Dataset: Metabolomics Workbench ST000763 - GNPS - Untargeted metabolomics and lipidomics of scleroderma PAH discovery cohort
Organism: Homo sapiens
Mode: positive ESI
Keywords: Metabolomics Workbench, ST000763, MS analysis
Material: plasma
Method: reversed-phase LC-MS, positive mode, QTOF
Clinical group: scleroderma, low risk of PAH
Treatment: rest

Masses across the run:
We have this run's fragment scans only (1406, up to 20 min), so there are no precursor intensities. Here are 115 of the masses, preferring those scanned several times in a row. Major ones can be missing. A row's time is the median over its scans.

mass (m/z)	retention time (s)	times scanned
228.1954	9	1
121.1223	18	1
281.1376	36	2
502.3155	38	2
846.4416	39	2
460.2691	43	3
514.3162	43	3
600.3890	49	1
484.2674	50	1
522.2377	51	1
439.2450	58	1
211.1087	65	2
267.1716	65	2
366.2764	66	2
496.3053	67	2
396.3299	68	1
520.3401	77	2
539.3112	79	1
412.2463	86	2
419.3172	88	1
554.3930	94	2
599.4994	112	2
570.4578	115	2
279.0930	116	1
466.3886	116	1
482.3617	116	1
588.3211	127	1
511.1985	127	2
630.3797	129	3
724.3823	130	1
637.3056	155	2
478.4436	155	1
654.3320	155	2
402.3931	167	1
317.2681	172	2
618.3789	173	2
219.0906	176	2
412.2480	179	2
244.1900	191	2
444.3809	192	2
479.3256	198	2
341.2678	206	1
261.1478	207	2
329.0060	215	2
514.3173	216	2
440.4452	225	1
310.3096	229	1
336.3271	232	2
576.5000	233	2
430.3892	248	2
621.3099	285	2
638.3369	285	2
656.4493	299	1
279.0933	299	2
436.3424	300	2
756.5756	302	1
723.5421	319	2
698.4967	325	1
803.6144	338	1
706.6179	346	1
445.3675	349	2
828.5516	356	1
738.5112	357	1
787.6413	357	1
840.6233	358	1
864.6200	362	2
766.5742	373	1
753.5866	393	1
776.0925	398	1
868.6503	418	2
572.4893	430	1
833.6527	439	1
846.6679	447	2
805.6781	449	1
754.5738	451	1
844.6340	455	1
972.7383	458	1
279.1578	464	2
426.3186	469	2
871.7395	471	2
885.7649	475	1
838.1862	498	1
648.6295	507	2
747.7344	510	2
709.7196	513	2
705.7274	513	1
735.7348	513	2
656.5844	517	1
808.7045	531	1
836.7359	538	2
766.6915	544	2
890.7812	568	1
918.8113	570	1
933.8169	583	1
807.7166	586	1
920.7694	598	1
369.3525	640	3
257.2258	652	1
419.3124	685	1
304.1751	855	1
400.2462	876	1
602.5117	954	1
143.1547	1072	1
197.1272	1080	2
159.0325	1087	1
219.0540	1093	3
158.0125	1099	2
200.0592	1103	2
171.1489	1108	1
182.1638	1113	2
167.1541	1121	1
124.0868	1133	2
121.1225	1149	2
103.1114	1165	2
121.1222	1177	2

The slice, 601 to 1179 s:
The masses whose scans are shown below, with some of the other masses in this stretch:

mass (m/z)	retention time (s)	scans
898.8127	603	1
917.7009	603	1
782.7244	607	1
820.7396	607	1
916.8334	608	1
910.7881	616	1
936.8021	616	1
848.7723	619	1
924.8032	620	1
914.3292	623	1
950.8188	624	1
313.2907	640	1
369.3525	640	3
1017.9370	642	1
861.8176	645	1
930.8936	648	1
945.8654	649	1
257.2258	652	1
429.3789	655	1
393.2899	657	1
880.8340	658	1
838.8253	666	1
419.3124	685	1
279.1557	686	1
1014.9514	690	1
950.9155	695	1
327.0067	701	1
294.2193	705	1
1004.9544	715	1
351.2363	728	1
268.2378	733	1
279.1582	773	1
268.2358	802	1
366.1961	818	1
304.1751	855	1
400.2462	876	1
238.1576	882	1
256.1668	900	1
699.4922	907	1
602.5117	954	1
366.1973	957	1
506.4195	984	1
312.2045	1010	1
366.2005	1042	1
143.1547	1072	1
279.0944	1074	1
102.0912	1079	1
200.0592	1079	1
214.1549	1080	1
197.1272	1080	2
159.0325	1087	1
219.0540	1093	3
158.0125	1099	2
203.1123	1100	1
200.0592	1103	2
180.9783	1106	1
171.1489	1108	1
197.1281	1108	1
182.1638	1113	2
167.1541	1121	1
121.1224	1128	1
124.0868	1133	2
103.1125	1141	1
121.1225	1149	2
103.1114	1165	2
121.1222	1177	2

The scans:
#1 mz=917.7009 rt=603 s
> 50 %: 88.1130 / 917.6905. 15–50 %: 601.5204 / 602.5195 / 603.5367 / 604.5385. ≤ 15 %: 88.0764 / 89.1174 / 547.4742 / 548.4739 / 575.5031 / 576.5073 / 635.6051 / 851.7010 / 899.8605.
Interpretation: Best ion formula, uncertain: C57H98KO6+. Another ion of the same compound would help confirm this.

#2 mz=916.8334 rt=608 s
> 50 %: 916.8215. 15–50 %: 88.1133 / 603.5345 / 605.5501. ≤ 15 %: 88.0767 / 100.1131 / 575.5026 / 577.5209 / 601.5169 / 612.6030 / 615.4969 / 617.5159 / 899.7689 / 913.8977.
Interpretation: The ion is C58H110NO6+. Estimated probability 0.95. Likely class: Glycerolipids.
Fragment ions:
  m/z 617.5159 C39H69O5+
  m/z 605.5501 C39H73O4+
  m/z 603.5345 C39H71O4+

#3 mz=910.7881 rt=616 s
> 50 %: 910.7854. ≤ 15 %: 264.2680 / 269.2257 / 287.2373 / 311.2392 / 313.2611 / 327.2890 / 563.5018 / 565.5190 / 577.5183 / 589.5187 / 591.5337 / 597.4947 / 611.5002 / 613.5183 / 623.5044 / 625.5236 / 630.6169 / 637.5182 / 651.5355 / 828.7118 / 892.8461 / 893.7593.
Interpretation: The ion is C58H104NO6+. Estimated probability 1.00. Likely class: Glycerolipids.
Fragment ions:
  m/z 910.7854 C58H104NO6+ precursor
  m/z 893.7593 C58H101O6+ (loss of NH3)
  m/z 828.7118 C52H94NO6+ (loss of C6H10)
  m/z 651.5355 C43H71O4+
  m/z 637.5182 C42H69O4+
  m/z 625.5236 C41H69O4+
  m/z 623.5044 C41H67O4+
  m/z 613.5183 C40H69O4+
  m/z 591.5337 C38H71O4+
  m/z 589.5187 C38H69O4+
  m/z 577.5183 C37H69O4+
  m/z 565.5190 C36H69O4+
  m/z 327.2890 C20H39O3+
  m/z 311.2392 C22H31O+
  m/z 287.2373 C20H31O+

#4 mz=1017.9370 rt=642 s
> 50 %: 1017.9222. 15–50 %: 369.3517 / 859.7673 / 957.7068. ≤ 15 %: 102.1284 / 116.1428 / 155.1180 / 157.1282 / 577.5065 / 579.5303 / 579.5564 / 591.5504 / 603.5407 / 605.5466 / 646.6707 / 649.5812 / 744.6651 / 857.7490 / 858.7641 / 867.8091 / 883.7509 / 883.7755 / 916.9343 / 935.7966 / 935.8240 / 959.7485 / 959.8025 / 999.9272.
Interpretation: Neutral losses: H2O to 999.9272. Small ions: 102.1284 C6H16N+.

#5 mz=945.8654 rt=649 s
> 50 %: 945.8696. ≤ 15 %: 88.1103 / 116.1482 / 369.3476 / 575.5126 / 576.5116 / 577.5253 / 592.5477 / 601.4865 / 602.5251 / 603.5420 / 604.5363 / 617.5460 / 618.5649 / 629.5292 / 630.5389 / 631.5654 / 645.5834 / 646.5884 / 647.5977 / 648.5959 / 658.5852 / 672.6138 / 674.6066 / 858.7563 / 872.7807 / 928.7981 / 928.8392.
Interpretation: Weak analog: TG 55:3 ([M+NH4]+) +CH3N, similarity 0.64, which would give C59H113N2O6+.

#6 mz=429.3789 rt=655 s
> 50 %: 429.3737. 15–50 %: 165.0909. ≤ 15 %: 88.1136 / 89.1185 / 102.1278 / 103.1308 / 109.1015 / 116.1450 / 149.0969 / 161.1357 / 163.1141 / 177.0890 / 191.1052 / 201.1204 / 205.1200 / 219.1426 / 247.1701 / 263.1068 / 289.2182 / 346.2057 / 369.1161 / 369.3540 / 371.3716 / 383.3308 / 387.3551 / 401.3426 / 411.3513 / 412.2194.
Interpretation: Small ions: 149.0969 C10H13O+, 109.1015 C8H13+, 102.1278 C6H16N+.

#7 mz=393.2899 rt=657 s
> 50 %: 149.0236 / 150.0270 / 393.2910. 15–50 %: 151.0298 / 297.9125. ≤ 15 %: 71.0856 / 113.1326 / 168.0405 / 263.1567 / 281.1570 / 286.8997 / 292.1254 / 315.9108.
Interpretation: Small ions: 168.0405 C6H6N3O3+, 113.1326 C8H17+.

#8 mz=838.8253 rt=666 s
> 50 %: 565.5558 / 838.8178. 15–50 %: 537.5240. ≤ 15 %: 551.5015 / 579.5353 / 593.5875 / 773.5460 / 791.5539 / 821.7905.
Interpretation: [M+NH4]+ of TG O-50:0, C53H104O5; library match, given at the level the spectrum supports. Compound class: ether triacylglycerol.
Fragment ions:
  m/z 838.8178 C53H108NO5+ precursor
  m/z 593.5875 C39H77O3+
  m/z 565.5558 C37H73O3+
  m/z 537.5240 C35H69O3+

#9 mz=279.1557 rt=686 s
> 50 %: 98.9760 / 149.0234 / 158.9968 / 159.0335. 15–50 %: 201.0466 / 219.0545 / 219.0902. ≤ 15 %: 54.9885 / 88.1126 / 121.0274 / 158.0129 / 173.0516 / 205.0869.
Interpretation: Likely calcium adduct ion: CaC10H27N2O4+. Estimated probability 0.73.

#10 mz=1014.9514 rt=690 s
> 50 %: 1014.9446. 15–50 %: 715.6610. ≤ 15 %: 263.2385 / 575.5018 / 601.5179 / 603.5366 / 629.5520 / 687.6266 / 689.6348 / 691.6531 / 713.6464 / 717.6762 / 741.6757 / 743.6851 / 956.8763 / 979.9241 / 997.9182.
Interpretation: Best ion formula, uncertain: C65H124NO6+.
Fragment ions:
  m/z 1014.9446 C65H124NO6+ precursor
  m/z 997.9182 C65H121O6+ (loss of NH3)
  m/z 741.6757 C49H89O4+
  m/z 717.6762 C47H89O4+
  m/z 715.6610 C47H87O4+
  m/z 713.6464 C47H85O4+
  m/z 629.5520 C41H73O4+
  m/z 603.5366 C39H71O4+
  m/z 601.5179 C39H69O4+

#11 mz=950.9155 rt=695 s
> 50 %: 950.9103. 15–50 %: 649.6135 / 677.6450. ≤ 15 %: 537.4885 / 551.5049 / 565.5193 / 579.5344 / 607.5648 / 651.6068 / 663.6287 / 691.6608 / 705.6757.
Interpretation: Lipid: TG 57:0 (C60H116O6, [M+NH4]+). Only the total of carbons and double bonds is known.
Fragment ions:
  m/z 950.9103 C60H120NO6+ precursor
  m/z 705.6757 C46H89O4+
  m/z 691.6608 C45H87O4+
  m/z 677.6450 C44H85O4+
  m/z 663.6287 C43H83O4+
  m/z 649.6135 C42H81O4+
  m/z 607.5648 C39H75O4+
  m/z 579.5344 C37H71O4+
  m/z 565.5193 C36H69O4+
  m/z 551.5049 C35H67O4+

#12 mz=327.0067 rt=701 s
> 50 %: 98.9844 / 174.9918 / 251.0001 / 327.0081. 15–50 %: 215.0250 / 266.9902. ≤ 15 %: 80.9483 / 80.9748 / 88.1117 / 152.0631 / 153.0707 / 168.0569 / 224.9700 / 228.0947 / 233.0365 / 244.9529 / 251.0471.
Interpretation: Best ion formula, uncertain: C9H19Cl3O4P+. This scan alone may not settle the call. Estimated probability 0.56.
Fragment ions:
  m/z 327.0081 C9H19Cl3O4P+ precursor
  m/z 174.9918 C3H9ClO4P+
Ranked candidates for C9H18Cl3O4P [M+H]+:
  Tris(1-chloro-2-propyl)phosphate, CC(CCl)OP(=O)(OC(C)CCl)OC(C)CCl: 0.11
  none of these: 0.89

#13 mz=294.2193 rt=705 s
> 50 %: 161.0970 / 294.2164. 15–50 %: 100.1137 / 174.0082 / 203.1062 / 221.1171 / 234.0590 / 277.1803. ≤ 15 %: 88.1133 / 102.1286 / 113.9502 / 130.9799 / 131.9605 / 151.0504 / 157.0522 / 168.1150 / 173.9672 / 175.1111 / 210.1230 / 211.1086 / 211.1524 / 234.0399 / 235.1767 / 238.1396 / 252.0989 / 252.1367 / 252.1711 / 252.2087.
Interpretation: Small ions: 102.1286 C6H16N+, 88.1133 C5H14N+.

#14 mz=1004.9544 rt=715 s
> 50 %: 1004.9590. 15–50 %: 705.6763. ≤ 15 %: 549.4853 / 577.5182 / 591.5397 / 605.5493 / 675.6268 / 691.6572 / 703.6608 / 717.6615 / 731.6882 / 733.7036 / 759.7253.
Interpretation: Level 3: TG 61:1 | C64H122O6 | [M+NH4]+.
Fragment ions:
  m/z 1004.9590 C64H126NO6+ precursor
  m/z 759.7253 C50H95O4+
  m/z 705.6763 C46H89O4+
  m/z 703.6608 C46H87O4+
  m/z 605.5493 C39H73O4+
  m/z 591.5397 C38H71O4+
  m/z 577.5182 C37H69O4+

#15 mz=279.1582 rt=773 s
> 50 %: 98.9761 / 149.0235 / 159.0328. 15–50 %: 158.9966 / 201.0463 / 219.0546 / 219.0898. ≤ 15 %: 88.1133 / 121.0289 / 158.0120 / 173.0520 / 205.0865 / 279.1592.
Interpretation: Likely calcium adduct ion: CaC10H27N2O4+. Estimated probability 0.73.

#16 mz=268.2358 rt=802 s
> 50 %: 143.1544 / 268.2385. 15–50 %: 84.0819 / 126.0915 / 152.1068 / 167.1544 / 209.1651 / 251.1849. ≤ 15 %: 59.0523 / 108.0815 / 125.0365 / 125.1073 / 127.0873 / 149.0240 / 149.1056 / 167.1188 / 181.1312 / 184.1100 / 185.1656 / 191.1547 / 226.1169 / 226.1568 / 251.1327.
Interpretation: Small ions: 143.1544 C8H19N2+.

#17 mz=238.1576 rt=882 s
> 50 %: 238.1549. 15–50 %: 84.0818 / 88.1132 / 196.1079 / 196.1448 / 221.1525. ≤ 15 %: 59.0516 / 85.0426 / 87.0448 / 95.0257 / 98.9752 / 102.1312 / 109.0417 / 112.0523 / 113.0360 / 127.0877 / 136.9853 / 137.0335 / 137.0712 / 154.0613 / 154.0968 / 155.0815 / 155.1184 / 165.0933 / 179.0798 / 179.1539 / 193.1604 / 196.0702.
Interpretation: Small ions: 127.0877 C6H11N2O+, 88.1132 C5H14N+, 87.0448 C4H7O2+, 84.0818 C5H10N+.

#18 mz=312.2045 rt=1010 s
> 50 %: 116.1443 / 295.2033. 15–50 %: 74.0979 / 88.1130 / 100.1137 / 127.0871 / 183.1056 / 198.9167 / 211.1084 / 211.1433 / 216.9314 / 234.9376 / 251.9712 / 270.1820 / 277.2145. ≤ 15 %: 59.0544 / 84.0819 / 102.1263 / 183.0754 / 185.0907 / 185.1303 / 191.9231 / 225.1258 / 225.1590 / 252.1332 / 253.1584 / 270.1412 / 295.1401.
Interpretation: Small ions: 127.0871 C6H11N2O+, 116.1443 C7H18N+, 88.1130 C5H14N+, 84.0819 C5H10N+.

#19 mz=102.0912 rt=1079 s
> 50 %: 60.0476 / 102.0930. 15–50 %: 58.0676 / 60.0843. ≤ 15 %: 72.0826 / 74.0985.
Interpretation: Best ion formula, uncertain: C5H12NO+.

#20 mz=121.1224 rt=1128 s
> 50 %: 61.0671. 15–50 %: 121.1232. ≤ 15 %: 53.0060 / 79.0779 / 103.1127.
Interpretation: Best ion formula, uncertain: C6H17O2+. Much of the strong signal is not assigned to this ion.

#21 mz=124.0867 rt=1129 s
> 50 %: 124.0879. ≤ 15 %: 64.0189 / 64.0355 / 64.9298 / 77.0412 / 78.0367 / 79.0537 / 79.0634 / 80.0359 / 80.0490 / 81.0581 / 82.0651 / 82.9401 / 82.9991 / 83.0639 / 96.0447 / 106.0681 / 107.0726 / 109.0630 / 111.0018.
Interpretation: Best ion formula, uncertain: C6H10N3+. This scan alone may not settle the call.

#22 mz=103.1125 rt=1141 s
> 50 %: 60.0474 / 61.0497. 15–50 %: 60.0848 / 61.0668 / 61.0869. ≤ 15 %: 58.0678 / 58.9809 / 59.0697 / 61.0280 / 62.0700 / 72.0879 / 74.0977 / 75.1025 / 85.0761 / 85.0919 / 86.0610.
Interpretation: Neutral losses: C3H6 to 61.0668.

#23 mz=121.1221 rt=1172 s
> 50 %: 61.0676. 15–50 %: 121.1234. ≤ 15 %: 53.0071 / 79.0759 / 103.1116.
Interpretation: Best ion formula, uncertain: C6H17O2+. Much of the strong signal is not assigned to this ion.

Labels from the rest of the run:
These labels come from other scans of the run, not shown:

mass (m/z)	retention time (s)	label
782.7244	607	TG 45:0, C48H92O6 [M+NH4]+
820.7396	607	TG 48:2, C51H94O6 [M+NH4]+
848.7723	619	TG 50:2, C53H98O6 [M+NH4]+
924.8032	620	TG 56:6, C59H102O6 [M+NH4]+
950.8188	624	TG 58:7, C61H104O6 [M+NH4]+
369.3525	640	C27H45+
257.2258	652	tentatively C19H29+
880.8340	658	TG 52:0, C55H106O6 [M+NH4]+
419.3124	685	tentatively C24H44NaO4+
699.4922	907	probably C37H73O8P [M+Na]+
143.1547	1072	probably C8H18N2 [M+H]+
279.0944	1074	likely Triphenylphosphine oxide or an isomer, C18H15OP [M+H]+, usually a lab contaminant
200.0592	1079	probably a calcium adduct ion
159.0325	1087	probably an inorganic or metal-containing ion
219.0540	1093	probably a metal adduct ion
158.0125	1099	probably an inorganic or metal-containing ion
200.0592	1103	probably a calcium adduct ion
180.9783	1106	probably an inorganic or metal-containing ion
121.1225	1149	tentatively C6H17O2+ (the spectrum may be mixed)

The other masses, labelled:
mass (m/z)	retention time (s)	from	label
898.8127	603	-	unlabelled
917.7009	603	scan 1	tentatively C57H98KO6+
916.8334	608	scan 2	C58H110NO6+
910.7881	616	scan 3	C58H104NO6+
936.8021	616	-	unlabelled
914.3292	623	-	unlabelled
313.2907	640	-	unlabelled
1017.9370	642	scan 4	unlabelled
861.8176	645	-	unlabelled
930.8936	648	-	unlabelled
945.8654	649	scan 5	unlabelled
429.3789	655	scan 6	unlabelled
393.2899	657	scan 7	unlabelled
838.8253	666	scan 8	putatively TG O-50:0, C53H104O5 [M+NH4]+
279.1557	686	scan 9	probably a calcium adduct ion
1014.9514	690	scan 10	tentatively C65H124NO6+
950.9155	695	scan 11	TG 57:0, C60H116O6 [M+NH4]+
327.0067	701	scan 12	tentatively C9H19Cl3O4P+
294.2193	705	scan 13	unlabelled
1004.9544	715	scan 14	TG 61:1, C64H122O6 [M+NH4]+
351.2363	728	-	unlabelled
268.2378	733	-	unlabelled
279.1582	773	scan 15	probably a calcium adduct ion
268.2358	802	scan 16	unlabelled
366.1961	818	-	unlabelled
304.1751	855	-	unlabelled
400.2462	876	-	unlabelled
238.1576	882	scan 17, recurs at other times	unlabelled (perhaps background, or a peak's tail)
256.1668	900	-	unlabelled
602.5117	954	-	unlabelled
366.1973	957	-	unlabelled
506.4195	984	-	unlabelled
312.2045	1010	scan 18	unlabelled
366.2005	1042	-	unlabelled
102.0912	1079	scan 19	tentatively C5H12NO+
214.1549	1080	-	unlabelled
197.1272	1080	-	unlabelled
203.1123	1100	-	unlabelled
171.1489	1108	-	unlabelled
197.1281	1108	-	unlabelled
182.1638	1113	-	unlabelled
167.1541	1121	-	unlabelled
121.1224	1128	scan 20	tentatively C6H17O2+ (the spectrum may be mixed)
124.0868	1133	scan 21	tentatively C6H10N3+
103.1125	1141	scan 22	unlabelled
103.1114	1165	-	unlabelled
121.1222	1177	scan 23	tentatively C6H17O2+ (the spectrum may be mixed)